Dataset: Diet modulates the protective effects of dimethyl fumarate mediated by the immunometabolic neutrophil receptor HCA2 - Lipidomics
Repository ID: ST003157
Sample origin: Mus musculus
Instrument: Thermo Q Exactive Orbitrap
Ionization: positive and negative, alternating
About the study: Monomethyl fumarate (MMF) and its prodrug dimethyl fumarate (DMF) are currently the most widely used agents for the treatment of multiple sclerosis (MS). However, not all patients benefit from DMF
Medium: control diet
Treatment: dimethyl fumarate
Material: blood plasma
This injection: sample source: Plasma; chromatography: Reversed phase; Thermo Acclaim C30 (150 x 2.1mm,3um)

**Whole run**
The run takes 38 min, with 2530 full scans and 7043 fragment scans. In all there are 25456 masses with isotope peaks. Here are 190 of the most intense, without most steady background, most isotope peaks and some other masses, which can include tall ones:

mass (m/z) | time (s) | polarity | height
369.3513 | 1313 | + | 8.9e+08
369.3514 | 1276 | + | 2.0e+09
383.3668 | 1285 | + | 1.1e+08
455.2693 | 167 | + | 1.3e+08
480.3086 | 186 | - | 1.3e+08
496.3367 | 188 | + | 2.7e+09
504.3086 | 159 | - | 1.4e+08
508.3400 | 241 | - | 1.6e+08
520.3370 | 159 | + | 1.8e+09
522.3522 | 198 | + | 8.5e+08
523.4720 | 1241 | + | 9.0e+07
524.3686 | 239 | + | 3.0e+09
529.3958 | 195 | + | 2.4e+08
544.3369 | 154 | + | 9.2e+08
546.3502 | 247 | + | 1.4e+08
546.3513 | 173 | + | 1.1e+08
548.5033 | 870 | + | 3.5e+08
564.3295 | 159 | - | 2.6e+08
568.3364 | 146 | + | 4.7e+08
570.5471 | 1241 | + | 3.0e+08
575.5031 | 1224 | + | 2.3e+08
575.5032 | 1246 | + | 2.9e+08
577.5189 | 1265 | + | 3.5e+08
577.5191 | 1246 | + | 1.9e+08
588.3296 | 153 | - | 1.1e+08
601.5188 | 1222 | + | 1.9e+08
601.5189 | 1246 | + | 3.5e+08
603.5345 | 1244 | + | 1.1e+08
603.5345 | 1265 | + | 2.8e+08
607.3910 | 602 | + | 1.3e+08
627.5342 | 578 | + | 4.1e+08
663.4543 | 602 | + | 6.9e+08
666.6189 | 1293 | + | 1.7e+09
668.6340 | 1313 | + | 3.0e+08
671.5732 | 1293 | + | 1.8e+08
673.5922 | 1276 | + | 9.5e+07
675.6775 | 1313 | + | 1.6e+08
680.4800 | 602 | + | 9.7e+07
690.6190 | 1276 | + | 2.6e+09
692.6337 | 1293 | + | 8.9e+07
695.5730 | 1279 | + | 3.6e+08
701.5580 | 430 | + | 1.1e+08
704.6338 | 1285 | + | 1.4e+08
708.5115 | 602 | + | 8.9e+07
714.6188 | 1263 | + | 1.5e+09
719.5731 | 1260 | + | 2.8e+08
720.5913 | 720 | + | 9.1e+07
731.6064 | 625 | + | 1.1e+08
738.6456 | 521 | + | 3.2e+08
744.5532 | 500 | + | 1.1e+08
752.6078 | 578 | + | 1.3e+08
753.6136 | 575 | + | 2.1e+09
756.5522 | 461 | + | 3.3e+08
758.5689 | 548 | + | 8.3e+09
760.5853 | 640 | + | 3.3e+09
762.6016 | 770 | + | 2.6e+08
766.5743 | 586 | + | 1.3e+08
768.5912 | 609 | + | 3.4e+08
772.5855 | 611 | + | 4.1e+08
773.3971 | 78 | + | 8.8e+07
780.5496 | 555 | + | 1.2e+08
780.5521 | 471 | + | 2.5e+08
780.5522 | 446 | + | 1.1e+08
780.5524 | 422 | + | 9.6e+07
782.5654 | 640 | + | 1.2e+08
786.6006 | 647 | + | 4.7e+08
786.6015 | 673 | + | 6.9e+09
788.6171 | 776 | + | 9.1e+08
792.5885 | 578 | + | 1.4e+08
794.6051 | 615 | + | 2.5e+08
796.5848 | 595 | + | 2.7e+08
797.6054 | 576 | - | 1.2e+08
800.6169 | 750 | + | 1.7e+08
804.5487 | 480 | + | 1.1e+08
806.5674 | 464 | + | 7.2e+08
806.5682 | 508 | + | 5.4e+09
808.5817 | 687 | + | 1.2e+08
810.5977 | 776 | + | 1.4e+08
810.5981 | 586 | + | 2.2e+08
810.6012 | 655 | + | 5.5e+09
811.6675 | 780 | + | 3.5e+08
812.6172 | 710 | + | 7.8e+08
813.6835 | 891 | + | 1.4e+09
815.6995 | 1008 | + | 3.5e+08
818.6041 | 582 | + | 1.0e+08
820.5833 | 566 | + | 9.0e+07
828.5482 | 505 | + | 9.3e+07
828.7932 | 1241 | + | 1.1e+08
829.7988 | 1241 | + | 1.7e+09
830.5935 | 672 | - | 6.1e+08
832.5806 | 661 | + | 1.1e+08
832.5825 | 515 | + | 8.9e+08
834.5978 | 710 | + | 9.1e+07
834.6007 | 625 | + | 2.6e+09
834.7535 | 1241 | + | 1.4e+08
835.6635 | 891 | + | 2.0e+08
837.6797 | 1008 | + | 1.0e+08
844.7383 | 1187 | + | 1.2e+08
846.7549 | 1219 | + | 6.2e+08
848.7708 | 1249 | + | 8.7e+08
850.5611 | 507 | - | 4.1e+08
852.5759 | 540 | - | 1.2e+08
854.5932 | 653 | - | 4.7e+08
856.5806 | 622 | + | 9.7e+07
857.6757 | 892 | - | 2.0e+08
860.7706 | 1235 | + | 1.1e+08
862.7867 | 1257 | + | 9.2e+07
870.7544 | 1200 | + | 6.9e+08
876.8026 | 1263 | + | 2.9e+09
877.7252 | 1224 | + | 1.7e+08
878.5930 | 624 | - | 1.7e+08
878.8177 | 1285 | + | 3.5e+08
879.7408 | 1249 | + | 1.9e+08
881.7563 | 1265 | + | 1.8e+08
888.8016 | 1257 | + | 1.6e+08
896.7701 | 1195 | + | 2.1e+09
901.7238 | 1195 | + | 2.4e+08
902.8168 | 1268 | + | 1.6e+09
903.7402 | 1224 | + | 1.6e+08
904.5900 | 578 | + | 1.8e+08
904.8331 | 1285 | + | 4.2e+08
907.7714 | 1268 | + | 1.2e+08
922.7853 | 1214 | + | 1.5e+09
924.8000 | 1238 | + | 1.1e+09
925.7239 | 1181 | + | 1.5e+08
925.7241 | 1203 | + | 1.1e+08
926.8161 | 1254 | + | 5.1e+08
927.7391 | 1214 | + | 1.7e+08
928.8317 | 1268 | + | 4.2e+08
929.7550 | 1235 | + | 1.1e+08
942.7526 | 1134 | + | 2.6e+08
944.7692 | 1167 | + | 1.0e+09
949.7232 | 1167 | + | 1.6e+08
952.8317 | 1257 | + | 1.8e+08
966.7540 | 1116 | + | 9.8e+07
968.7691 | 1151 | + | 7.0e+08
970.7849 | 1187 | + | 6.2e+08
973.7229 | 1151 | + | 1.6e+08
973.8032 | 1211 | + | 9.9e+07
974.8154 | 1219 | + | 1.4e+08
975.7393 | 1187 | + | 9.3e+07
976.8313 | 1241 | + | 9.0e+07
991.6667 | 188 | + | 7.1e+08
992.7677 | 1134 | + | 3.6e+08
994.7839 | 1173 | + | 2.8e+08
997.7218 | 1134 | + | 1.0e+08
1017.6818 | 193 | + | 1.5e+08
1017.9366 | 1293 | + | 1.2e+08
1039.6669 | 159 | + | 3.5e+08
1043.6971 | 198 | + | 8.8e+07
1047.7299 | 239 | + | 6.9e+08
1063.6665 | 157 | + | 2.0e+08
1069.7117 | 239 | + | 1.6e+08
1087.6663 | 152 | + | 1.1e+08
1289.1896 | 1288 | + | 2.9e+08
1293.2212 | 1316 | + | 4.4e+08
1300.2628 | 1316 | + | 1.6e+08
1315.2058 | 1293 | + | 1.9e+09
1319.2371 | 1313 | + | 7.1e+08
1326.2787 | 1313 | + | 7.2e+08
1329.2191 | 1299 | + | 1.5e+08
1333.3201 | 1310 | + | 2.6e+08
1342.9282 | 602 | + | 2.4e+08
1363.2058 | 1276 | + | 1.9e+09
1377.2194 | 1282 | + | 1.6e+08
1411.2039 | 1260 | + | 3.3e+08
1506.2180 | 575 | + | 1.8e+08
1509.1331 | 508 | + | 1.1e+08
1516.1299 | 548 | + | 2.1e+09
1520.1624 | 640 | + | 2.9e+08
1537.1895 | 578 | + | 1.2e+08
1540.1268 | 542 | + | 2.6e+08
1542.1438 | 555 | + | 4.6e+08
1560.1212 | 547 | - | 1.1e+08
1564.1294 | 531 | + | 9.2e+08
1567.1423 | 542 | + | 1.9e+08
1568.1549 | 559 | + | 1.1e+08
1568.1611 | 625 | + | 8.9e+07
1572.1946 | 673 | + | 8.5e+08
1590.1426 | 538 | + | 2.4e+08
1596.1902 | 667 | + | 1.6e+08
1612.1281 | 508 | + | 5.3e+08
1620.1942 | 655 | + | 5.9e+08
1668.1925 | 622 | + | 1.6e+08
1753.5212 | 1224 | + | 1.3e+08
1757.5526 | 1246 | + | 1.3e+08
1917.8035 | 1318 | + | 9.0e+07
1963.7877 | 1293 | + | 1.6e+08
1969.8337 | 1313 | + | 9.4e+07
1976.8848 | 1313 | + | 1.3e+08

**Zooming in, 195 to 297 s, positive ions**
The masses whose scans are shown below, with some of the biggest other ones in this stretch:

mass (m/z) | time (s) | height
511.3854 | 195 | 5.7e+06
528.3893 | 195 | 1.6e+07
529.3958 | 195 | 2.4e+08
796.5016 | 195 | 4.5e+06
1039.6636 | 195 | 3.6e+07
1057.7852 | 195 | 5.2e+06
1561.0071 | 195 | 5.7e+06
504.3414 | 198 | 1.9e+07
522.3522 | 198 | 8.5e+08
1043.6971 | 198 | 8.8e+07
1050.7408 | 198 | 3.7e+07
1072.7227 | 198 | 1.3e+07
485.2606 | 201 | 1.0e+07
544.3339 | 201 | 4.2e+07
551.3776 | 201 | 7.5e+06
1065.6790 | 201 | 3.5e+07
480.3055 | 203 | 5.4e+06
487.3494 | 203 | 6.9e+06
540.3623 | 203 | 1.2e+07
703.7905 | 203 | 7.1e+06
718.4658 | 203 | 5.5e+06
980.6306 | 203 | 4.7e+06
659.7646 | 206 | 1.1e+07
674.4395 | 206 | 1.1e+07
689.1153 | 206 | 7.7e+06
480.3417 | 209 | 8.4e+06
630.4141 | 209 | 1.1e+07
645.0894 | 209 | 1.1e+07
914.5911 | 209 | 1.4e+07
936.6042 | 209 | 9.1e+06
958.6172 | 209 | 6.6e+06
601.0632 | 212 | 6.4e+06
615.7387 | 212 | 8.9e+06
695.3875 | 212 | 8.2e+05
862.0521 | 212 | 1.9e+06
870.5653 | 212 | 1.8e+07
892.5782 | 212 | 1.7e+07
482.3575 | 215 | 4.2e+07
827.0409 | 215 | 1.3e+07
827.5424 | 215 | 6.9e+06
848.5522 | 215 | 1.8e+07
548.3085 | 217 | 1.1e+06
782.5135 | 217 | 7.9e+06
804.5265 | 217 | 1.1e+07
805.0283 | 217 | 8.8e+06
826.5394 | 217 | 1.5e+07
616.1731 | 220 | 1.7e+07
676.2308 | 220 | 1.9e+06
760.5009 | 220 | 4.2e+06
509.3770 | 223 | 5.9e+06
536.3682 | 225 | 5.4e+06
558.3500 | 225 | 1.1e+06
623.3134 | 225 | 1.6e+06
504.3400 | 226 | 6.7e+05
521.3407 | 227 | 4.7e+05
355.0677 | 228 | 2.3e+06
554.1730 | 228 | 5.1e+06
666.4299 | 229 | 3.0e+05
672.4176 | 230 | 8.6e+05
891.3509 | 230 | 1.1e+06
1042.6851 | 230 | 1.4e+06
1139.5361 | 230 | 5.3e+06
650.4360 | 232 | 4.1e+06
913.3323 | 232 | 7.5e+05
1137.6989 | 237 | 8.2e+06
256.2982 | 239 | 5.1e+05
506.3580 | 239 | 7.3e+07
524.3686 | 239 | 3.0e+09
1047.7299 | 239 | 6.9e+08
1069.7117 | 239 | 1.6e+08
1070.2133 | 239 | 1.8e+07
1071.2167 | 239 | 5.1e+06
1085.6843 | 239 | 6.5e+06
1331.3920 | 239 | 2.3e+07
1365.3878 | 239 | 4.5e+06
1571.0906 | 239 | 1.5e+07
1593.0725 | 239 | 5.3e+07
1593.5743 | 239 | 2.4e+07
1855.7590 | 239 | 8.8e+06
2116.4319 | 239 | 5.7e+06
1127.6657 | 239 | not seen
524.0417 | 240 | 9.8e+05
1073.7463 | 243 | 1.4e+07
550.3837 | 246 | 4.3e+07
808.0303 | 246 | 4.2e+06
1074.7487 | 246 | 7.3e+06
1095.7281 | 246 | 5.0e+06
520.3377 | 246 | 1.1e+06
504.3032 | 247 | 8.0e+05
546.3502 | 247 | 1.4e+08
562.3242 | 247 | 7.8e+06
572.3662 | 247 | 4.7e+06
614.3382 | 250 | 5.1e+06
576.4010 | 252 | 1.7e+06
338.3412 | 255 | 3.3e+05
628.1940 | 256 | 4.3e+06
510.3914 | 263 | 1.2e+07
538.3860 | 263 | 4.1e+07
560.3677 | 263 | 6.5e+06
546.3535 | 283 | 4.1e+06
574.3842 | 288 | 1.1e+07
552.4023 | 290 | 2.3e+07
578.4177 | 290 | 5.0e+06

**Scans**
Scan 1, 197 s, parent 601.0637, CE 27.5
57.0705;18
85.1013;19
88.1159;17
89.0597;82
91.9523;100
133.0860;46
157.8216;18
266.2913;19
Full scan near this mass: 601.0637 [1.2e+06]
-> Small ions: 89.0597 C4H9O2+, 85.1013 C6H13+, 57.0705 C4H9+. No confident formula. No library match.

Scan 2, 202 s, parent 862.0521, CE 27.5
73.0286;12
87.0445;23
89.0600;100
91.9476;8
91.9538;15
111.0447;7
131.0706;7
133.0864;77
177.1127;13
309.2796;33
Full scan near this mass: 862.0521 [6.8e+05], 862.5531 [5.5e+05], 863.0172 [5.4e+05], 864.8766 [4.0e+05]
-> Small ions: 89.0600 C4H9O2+, 87.0445 C4H7O2+, 73.0286 C3H5O2+. No confident formula. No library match.

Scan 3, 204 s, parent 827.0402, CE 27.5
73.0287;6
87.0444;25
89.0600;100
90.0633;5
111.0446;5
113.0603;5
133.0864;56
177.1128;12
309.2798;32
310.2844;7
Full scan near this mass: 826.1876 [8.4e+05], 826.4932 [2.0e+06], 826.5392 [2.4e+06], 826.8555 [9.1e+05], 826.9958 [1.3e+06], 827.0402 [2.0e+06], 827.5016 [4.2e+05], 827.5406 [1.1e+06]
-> Small ions: 89.0600 C4H9O2+, 87.0444 C4H7O2+, 73.0287 C3H5O2+. No confident formula. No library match. The spectrum may be mixed.

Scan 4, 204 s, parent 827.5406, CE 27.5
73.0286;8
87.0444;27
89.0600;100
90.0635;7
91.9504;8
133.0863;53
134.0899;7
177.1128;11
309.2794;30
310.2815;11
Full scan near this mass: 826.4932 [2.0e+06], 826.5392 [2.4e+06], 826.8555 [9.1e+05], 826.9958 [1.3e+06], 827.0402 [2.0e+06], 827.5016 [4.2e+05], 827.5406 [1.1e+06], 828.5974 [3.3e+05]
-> Small ions: 89.0600 C4H9O2+, 87.0444 C4H7O2+, 73.0286 C3H5O2+. No confident formula. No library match.

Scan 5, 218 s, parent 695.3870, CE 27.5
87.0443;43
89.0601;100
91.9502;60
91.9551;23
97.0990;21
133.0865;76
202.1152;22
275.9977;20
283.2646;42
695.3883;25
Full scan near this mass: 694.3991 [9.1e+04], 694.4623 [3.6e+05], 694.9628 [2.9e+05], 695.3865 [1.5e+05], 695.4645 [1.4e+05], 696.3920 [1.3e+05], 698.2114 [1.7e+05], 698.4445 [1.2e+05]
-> Small ions: 89.0601 C4H9O2+, 87.0443 C4H7O2+. No confident formula. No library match. The spectrum may be mixed.

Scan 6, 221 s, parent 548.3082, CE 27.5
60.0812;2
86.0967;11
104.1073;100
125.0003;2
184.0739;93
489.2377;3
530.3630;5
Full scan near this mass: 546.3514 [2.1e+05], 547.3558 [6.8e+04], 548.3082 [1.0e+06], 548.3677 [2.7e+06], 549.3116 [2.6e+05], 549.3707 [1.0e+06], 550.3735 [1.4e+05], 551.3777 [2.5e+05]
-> Small ions: 104.1073 C5H14NO+, 86.0967 C5H12N+. No confident formula. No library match. The spectrum may be mixed.

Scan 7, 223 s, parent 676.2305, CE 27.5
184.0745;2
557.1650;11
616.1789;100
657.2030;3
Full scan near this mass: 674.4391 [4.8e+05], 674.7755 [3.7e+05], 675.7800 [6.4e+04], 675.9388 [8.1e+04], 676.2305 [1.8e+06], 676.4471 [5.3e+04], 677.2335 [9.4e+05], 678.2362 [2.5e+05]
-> Formula candidates: C36H39NO10P+ 0.18; C43H34NO7+ 0.15. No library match.

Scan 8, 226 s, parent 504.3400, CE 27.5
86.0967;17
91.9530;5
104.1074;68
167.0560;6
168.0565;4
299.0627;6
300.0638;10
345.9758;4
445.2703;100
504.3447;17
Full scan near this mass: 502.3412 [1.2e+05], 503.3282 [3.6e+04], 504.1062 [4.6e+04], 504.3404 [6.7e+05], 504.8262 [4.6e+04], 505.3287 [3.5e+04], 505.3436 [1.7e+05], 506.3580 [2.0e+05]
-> A weak lead: LPC O-16:0, C24H52NO6P, [M+Na]+. Estimated probability 0.62.
Peaks: m/z 504.3447 precursor | m/z 445.2703 C21H43NaO6P+ loss of C3H9N | m/z 104.1074 C5H14NO+ | m/z 86.0967 C5H12N+

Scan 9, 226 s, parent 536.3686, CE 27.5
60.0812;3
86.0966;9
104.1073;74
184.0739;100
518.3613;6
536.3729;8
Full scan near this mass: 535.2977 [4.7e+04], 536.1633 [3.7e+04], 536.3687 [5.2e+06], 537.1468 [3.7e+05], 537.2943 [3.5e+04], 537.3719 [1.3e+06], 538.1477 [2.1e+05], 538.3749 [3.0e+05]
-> lysophosphatidylcholine; LPC 19:1; C27H54NO7P; [M+H]+.
Peaks: m/z 536.3729 precursor | m/z 518.3613 C27H53NO6P+ loss of H2O | m/z 184.0739 C5H15NO4P+ | m/z 104.1073 C5H14NO+ | m/z 86.0966 C5H12N+

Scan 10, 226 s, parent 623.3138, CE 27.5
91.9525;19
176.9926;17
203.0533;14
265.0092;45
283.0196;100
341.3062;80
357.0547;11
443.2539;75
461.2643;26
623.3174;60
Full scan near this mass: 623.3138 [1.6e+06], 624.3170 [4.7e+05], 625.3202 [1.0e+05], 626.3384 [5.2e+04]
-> A weak lead: LPI 18:0, C27H53O12P, [M+Na]+. Another ion of the same compound would help confirm this. Estimated probability 0.57.
Peaks: m/z 623.3174 precursor | m/z 461.2643 C21H43NaO7P+ | m/z 443.2539 C21H41NaO6P+ | m/z 357.0547 C9H19NaO11P+ | m/z 341.3062 C21H41O3+ | m/z 283.0196 C6H13NaO9P+ | m/z 265.0092 C6H11NaO8P+ | m/z 203.0533 C6H12NaO6+ | m/z 176.9926 C3H7NaO5P+

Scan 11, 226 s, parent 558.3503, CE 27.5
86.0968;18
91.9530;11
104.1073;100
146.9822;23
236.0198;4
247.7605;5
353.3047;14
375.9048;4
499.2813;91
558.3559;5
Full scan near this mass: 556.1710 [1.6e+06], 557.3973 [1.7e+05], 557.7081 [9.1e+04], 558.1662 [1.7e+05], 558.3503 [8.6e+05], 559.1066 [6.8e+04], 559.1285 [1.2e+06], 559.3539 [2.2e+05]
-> Elutes with scan 9, and the two masses fit one molecule, C27H54NO7P, as [M+H]+ there and [M+Na]+ here. A weak lead: LPC 19:1, C27H54NO7P, [M+Na]+. Estimated probability 0.94.
Peaks: m/z 558.3559 precursor | m/z 499.2813 C24H45NaO7P+ loss of C3H9N | m/z 146.9822 C2H5NaO4P+ | m/z 104.1073 C5H14NO+ | m/z 86.0968 C5H12N+

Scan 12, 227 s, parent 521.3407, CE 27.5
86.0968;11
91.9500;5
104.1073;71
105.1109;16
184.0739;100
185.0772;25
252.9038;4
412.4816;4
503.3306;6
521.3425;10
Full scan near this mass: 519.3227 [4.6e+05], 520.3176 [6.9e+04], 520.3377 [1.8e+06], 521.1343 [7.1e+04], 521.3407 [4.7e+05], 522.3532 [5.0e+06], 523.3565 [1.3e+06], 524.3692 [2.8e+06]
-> Ion formula probably C26H51NO7P+. The selected precursor is its M+1 isotope peak. Estimated probability 0.53.

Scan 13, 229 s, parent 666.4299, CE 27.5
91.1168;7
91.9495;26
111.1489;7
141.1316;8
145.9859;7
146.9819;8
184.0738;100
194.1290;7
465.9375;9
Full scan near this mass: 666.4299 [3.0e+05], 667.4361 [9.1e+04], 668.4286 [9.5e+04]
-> Ion formula probably C33H65NO10P+. This scan alone may not settle the call. Estimated probability 0.73.
Peaks: m/z 184.0738 C5H15NO4P+

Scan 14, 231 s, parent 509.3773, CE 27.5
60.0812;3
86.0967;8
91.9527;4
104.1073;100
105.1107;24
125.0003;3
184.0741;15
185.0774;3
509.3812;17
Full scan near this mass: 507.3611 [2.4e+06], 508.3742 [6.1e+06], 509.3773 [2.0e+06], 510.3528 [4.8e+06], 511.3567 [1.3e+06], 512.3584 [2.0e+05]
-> Small ions: 104.1073 C5H14NO+, 86.0967 C5H12N+. No confident formula. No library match.

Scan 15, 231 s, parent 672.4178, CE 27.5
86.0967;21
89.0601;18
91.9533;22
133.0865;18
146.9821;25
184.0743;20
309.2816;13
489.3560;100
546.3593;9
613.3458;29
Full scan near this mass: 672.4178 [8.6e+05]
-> A weak lead: PC 25:1;O, C33H64NO9P, [M+Na]+. Estimated probability 0.63.
Peaks: m/z 613.3458 C30H55NaO9P+ loss of C3H9N | m/z 309.2816 C20H37O2+ | m/z 146.9821 C2H5NaO4P+ | m/z 86.0967 C5H12N+

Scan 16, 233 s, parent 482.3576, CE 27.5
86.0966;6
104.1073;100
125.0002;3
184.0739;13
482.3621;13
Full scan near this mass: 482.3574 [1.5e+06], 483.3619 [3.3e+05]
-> A weak lead: LPC O-16:0, C24H52NO6P, [M+H]+. Another ion of the same compound would help confirm this. Estimated probability 0.62.
Peaks: m/z 482.3621 precursor | m/z 184.0739 C5H15NO4P+ | m/z 104.1073 C5H14NO+ | m/z 86.0966 C5H12N+

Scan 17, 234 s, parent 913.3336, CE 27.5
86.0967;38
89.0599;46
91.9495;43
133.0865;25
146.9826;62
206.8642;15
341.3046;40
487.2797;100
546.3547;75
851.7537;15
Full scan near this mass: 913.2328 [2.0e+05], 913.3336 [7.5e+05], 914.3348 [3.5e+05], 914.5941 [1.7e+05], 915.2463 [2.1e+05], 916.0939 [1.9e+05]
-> Small ions: 89.0599 C4H9O2+, 86.0967 C5H12N+. No confident formula. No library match.

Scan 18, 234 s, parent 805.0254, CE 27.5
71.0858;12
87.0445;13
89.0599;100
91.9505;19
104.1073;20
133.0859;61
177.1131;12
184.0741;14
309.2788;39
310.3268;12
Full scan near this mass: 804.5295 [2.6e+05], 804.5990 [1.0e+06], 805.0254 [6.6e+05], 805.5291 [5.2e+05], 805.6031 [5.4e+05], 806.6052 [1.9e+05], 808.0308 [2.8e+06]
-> Small ions: 104.1073 C5H14NO+, 89.0599 C4H9O2+, 87.0445 C4H7O2+, 71.0858 C5H11+. No confident formula. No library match. The spectrum may be mixed.

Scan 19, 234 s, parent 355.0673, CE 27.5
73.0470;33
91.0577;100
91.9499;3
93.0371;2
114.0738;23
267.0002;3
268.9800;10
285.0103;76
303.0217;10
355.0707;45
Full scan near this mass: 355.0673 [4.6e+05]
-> Likely siloxane background ion. Estimated probability 0.95.

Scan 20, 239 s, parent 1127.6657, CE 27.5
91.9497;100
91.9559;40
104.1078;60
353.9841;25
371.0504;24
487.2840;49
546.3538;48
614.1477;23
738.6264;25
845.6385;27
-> Small ions: 104.1078 C5H14NO+. No confident formula. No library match.

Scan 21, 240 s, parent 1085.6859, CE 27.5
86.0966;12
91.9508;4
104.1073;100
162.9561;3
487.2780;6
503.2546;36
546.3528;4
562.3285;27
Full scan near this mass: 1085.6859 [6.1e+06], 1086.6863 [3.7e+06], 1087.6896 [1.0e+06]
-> Ion formula probably C52H108KN2O14P2+. Another ion of the same compound would help confirm this. Estimated probability 0.72.
Peaks: m/z 104.1073 C5H14NO+ | m/z 86.0966 C5H12N+

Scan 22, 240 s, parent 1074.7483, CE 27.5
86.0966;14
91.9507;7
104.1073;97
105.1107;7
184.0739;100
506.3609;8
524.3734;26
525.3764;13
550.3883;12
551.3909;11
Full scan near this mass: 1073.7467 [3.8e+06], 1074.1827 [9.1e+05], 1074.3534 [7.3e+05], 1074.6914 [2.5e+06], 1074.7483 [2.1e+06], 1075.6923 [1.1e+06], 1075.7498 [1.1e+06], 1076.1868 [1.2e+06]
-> Small ions: 104.1073 C5H14NO+, 86.0966 C5H12N+. No confident formula. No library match. The spectrum may be mixed.

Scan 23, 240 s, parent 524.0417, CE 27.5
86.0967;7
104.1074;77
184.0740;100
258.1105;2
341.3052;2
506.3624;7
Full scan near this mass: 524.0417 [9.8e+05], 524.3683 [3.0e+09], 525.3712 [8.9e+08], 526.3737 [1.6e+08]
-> Small ions: 104.1074 C5H14NO+, 86.0967 C5H12N+. No confident formula. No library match. The spectrum may be mixed.

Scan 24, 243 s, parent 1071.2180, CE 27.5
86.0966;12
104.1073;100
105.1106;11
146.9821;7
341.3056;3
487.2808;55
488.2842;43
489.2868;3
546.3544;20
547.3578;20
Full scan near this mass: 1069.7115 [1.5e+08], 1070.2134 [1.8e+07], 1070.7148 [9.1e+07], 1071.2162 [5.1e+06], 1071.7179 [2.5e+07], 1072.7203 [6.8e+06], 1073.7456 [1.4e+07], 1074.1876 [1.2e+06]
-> Small ions: 104.1073 C5H14NO+, 86.0966 C5H12N+. No confident formula. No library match. The spectrum may be mixed.

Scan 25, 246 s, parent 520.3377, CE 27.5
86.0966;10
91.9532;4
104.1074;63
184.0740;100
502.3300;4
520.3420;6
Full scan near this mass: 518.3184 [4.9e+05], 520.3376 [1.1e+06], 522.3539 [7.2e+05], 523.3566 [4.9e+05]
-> Level 3: LPC 18:2 | C26H50NO7P | [M+H]+.
Peaks: m/z 520.3420 precursor | m/z 502.3300 C26H49NO6P+ loss of H2O | m/z 184.0740 C5H15NO4P+ | m/z 104.1074 C5H14NO+ | m/z 86.0966 C5H12N+

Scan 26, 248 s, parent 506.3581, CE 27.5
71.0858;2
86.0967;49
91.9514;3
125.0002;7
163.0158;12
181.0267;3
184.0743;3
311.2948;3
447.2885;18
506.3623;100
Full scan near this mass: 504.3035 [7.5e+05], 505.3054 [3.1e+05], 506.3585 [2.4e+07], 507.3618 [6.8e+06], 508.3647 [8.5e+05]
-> Ion formula C26H53NO6P+; adduct and structure open. Estimated probability 1.00.
Peaks: m/z 506.3623 precursor | m/z 447.2885 C23H44O6P+ loss of C3H9N | m/z 311.2948 C20H39O2+ | m/z 184.0743 C5H15NO4P+ | m/z 181.0267 C5H10O5P+ | m/z 163.0158 C5H8O4P+ | m/z 125.0002 C2H6O4P+ | m/z 86.0967 C5H12N+

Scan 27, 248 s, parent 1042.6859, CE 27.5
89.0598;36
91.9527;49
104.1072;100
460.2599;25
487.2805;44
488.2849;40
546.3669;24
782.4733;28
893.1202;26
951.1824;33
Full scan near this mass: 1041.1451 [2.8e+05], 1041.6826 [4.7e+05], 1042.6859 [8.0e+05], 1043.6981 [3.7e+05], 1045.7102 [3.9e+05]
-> Small ions: 104.1072 C5H14NO+, 89.0598 C4H9O2+. No confident formula. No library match.

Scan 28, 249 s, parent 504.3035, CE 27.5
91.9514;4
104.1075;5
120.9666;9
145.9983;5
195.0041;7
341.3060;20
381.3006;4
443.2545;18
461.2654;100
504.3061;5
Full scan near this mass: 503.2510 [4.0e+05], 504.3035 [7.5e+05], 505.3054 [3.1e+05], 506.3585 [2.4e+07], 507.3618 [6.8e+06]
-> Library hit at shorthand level: LPE 18:0 | C23H48NO7P | [M+Na]+. The spectrum gives chain length, not branching or attachment site.
Peaks: m/z 504.3061 precursor | m/z 461.2654 C21H43NaO7P+ loss of C2H5N | m/z 443.2545 C21H41NaO6P+ loss of C2H7NO | m/z 381.3006 C21H42NaO4+ | m/z 341.3060 C21H41O3+ | m/z 195.0041 C3H9NaO6P+ | m/z 145.9983 C2H6NNaO3P+ | m/z 104.1075 C5H14NO+

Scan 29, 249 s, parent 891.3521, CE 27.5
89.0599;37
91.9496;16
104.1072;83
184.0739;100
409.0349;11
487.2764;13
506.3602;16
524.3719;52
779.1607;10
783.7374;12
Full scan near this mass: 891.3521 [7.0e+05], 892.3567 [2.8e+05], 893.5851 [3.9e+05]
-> Small ions: 104.1072 C5H14NO+, 89.0599 C4H9O2+. No confident formula. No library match.

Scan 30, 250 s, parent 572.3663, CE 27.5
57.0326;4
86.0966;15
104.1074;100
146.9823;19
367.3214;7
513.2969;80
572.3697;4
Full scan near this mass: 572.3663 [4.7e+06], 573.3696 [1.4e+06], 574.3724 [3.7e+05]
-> C28H56NNaO7P+; most likely C28H56NO7P as [M+Na]+. No structure assigned. Estimated probability 0.98.
Peaks: m/z 572.3697 precursor | m/z 513.2969 C25H47NaO7P+ loss of C3H9N | m/z 146.9823 C2H5NaO4P+ | m/z 104.1074 C5H14NO+ | m/z 86.0966 C5H12N+

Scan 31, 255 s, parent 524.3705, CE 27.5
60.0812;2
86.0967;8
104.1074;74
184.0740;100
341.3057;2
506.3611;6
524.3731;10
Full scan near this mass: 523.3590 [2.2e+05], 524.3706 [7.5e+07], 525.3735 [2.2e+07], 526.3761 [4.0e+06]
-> lysophosphatidylcholine; LPC 18:0; C26H54NO7P; [M+H]+. Branching and the place of the chain on the backbone are not determined.
Peaks: m/z 524.3731 precursor | m/z 506.3611 C26H53NO6P+ loss of H2O | m/z 184.0740 C5H15NO4P+ | m/z 104.1074 C5H14NO+ | m/z 86.0967 C5H12N+

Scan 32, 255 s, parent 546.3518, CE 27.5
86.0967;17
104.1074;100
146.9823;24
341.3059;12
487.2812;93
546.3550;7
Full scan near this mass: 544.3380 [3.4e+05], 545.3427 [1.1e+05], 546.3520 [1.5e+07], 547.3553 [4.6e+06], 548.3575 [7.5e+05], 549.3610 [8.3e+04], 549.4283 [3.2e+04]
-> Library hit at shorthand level: LPC 18:0 | C26H54NO7P | [M+Na]+. The spectrum gives chain length, not branching or attachment site.
Peaks: m/z 546.3550 precursor | m/z 487.2812 C23H45NaO7P+ loss of C3H9N | m/z 341.3059 C21H41O3+ | m/z 146.9823 C2H5NaO4P+ | m/z 104.1074 C5H14NO+ | m/z 86.0967 C5H12N+

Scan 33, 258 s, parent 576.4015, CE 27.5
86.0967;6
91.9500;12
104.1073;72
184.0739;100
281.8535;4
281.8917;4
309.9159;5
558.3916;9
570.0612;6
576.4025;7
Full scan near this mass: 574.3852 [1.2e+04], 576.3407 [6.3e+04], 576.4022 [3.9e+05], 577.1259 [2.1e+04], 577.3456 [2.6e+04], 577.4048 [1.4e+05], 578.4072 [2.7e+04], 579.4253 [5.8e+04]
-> lysophosphatidylcholine; LPC 22:2; C30H58NO7P; [M+H]+. The chain is known only by its carbons and double bonds.
Peaks: m/z 576.4025 precursor | m/z 558.3916 C30H57NO6P+ loss of H2O | m/z 184.0739 C5H15NO4P+ | m/z 104.1073 C5H14NO+ | m/z 86.0967 C5H12N+

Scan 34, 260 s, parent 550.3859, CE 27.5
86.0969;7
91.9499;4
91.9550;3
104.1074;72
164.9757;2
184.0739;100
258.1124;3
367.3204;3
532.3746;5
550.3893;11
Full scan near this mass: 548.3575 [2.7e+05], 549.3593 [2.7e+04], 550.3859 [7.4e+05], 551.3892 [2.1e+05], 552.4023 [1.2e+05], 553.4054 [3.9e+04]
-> Appears at about the same time as scan 30, and the two masses fit one molecule, C28H56NO7P, as [M+Na]+ there and [M+H]+ here. Fragments are those of a lysophosphatidylcholine. Mass fits LPC 20:1, C28H56NO7P, as [M+H]+.
Peaks: m/z 550.3893 precursor | m/z 532.3746 C28H55NO6P+ loss of H2O | m/z 184.0739 C5H15NO4P+ | m/z 104.1074 C5H14NO+ | m/z 86.0969 C5H12N+

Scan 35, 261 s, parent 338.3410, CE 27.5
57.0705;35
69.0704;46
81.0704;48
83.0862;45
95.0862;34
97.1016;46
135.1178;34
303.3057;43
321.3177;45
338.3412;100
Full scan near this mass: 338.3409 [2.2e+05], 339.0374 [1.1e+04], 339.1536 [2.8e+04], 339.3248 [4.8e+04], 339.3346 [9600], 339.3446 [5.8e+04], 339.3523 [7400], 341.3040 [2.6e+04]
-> Tentative: FA 22:1 amide (C22H43NO, [M+H]+).
Peaks: m/z 338.3412 precursor | m/z 321.3177 C22H41O+ loss of NH3 | m/z 303.3057 C22H39+ loss of H2O + NH3 | m/z 135.1178 C10H15+ | m/z 97.1016 C7H13+ | m/z 95.0862 C7H11+ | m/z 83.0862 C6H11+ | m/z 81.0704 C6H9+ | m/z 69.0704 C5H9+ | m/z 57.0705 C4H9+

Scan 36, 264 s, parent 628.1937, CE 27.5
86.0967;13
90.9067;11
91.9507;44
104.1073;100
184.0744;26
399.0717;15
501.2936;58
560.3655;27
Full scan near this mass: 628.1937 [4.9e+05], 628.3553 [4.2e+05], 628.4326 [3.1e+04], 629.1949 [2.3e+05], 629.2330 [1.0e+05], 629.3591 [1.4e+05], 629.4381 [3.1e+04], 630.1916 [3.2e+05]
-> Small ions: 104.1073 C5H14NO+, 86.0967 C5H12N+. No confident formula. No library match.

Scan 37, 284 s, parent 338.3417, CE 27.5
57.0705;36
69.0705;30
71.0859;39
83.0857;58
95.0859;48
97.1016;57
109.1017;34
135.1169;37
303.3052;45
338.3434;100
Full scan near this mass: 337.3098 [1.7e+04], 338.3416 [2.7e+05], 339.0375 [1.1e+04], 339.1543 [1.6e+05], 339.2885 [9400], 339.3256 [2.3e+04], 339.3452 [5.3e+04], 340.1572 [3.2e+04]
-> Lipid FA 22:1 amide (C22H43NO, [M+H]+); chains and positions are not fixed. Estimated probability 0.95.
Peaks: m/z 338.3434 precursor | m/z 303.3052 C22H39+ loss of H2O + NH3 | m/z 135.1169 C10H15+ | m/z 109.1017 C8H13+ | m/z 97.1016 C7H13+ | m/z 95.0859 C7H11+ | m/z 83.0857 C6H11+ | m/z 71.0859 C5H11+ | m/z 69.0705 C5H9+ | m/z 57.0705 C4H9+

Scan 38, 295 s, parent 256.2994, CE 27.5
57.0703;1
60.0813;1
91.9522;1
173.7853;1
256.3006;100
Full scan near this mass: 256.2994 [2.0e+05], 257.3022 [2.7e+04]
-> Ion formula C17H38N+; adduct and structure open. Estimated probability 1.00.
Peaks: m/z 256.3006 precursor | m/z 60.0813 C3H10N+ | m/z 57.0703 C4H9+

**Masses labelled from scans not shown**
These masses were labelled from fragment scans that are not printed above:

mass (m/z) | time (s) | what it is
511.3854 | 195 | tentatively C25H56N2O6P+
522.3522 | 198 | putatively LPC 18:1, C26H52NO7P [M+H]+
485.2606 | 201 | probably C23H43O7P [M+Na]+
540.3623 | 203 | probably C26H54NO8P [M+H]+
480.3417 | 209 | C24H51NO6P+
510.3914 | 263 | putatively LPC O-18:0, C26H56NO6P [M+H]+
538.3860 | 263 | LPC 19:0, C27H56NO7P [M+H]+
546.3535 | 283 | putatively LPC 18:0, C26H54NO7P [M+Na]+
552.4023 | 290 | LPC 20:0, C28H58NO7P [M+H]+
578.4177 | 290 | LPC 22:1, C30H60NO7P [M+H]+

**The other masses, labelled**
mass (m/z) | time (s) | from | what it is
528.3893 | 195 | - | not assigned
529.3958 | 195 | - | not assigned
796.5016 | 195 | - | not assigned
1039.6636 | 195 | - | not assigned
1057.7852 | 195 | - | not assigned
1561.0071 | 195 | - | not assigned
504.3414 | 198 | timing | probably [M+H-H2O]+ of the molecule that gives 522.3522 (putatively LPC 18:1)
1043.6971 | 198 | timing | probably [2M+H]+ of the molecule that gives 522.3522 (putatively LPC 18:1)
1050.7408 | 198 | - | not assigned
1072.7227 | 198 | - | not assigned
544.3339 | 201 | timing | probably [M+Na]+ of the molecule that gives 522.3522 (putatively LPC 18:1)
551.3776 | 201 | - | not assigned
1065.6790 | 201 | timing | probably [2M+Na]+ of the molecule that gives 522.3522 (putatively LPC 18:1)
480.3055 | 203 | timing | probably [M+NH4]+ of the molecule that gives 485.2606 (C23H43O7P)
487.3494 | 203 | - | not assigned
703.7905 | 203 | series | probably a PEG-type polymer or detergent, in a series 44.026 Da apart in neutral mass
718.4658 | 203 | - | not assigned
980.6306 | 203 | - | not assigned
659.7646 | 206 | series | probably a PEG-type polymer or detergent, in a series 44.026 Da apart in neutral mass
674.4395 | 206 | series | probably a PEG-type polymer or detergent, in a series 44.026 Da apart in neutral mass
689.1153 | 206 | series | probably a PEG-type polymer or detergent, in a series 44.026 Da apart in neutral mass
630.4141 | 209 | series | probably a PEG-type polymer or detergent, in a series 44.026 Da apart in neutral mass
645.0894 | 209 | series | probably a PEG-type polymer or detergent, in a series 44.026 Da apart in neutral mass
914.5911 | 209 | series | probably a PEG-type polymer or detergent, in a series 44.026 Da apart in neutral mass
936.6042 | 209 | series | probably a PEG-type polymer or detergent, in a series 44.026 Da apart in neutral mass
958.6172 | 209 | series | probably a PEG-type polymer or detergent, in a series 44.026 Da apart in neutral mass
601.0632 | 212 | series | probably a PEG-type polymer or detergent, in a series 44.026 Da apart in neutral mass
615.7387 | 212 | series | probably a PEG-type polymer or detergent, in a series 44.026 Da apart in neutral mass
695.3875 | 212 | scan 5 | not assigned
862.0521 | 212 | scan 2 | not assigned
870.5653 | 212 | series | probably a PEG-type polymer or detergent, in a series 44.026 Da apart in neutral mass
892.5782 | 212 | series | probably a PEG-type polymer or detergent, in a series 44.026 Da apart in neutral mass
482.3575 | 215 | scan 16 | tentatively LPC O-16:0, C24H52NO6P [M+H]+
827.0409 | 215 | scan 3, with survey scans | probably an isotope peak of 826.5394
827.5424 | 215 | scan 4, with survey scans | probably an isotope peak of 826.5394
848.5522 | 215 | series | probably a PEG-type polymer or detergent, in a series 44.026 Da apart in neutral mass
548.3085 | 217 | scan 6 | not assigned
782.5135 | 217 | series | probably a PEG-type polymer or detergent, in a series 44.026 Da apart in neutral mass
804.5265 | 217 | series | probably a PEG-type polymer or detergent, in a series 44.026 Da apart in neutral mass
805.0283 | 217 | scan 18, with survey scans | probably an isotope peak of 804.5265
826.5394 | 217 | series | probably a PEG-type polymer or detergent, in a series 44.026 Da apart in neutral mass
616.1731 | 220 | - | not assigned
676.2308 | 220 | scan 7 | not assigned
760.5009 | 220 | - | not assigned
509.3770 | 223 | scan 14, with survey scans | probably an isotope peak of 508.3737
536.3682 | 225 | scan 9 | LPC 19:1, C27H54NO7P [M+H]+
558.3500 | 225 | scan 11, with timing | probably [M+Na]+ of the molecule that gives 536.3682 (LPC 19:1)
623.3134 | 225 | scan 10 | tentatively LPI 18:0, C27H53O12P [M+Na]+
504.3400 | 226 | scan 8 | tentatively LPC O-16:0, C24H52NO6P [M+Na]+
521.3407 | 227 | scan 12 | perhaps an isotope peak of C26H51NO7P+
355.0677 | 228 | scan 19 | probably a siloxane background ion
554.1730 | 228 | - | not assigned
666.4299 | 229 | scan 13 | tentatively C33H65NO10P+
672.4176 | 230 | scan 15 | tentatively PC 25:1;O, C33H64NO9P [M+Na]+
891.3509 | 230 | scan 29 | not assigned
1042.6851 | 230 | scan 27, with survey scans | probably an isotope peak of 1041.6797
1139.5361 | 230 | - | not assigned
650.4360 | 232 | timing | probably [M+H]+ of the molecule that gives 672.4176 (tentatively PC 25:1;O)
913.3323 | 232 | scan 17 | not assigned
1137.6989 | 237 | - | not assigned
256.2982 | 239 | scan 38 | C17H38N+
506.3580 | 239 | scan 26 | C26H53NO6P+
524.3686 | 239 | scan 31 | LPC 18:0, C26H54NO7P [M+H]+
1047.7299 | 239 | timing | probably [2M+H]+ of the molecule that gives 524.3686 (LPC 18:0)
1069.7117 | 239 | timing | probably [2M+Na]+ of the molecule that gives 524.3686 (LPC 18:0)
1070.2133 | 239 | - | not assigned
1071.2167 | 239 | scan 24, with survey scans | probably an isotope peak of 1070.2133
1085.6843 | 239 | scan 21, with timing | probably [2M+K]+ of the molecule that gives 524.3686 (LPC 18:0)
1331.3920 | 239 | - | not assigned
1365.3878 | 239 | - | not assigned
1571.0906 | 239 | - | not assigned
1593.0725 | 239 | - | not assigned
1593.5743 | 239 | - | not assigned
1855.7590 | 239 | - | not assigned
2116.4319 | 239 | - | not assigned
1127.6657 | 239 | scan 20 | not assigned
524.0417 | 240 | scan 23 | not assigned
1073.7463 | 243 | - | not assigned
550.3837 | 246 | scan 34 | LPC 20:1, C28H56NO7P [M+H]+
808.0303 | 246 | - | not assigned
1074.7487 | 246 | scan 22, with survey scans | probably an isotope peak of 1073.7463
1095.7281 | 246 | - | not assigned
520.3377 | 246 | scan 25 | LPC 18:2, C26H50NO7P [M+H]+
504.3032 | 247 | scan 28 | putatively LPE 18:0, C23H48NO7P [M+Na]+
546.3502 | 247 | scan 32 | putatively LPC 18:0, C26H54NO7P [M+Na]+
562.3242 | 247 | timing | probably [M+K]+ of the molecule that gives 546.3502 (putatively LPC 18:0)
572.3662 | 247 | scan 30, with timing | probably [M+Na]+ of the molecule that gives 550.3837 (LPC 20:1)
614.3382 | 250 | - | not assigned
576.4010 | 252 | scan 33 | LPC 22:2, C30H58NO7P [M+H]+
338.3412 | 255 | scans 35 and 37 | FA 22:1 amide, C22H43NO [M+H]+, usually a lab contaminant
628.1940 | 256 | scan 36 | not assigned
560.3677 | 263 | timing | probably [M+Na]+ of the molecule that gives 538.3860 (LPC 19:0)
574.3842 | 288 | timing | probably [M+Na]+ of the molecule that gives 552.4023 (LPC 20:0)

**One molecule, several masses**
- At 198 s, 5 masses probably come from one molecule, putatively LPC 18:1 (C26H52NO7P): 522.3522 [M+H]+, 544.3339 [M+Na]+, 504.3414 [M+H-H2O]+, 1043.6971 [2M+H]+ and 1065.6790 [2M+Na]+.
- At 201 s, 2 masses probably come from one molecule, C23H43O7P: 485.2606 [M+Na]+ and 480.3055 [M+NH4]+.
- At 225 s, 2 masses probably come from one molecule, LPC 19:1 (C27H54NO7P): 536.3682 [M+H]+ and 558.3500 [M+Na]+.
- At 230 s, 2 masses probably come from one molecule, tentatively PC 25:1;O (C33H64NO9P): 672.4176 [M+Na]+ and 650.4360 [M+H]+.
- At 239 s, 4 masses probably come from one molecule, LPC 18:0 (C26H54NO7P): 524.3686 [M+H]+, 1047.7299 [2M+H]+, 1069.7117 [2M+Na]+ and 1085.6843 [2M+K]+.
- At 246 s, 2 masses probably come from one molecule, LPC 20:1 (C28H56NO7P): 550.3837 [M+H]+ and 572.3662 [M+Na]+.
- At 247 s, 2 masses probably come from one molecule, putatively LPC 18:0 (C26H54NO7P): 546.3502 [M+Na]+ and 562.3242 [M+K]+.
- At 263 s, 2 masses probably come from one molecule, LPC 19:0 (C27H56NO7P): 538.3860 [M+H]+ and 560.3677 [M+Na]+.
- At 290 s, 2 masses probably come from one molecule, LPC 20:0 (C28H58NO7P): 552.4023 [M+H]+ and 574.3842 [M+Na]+.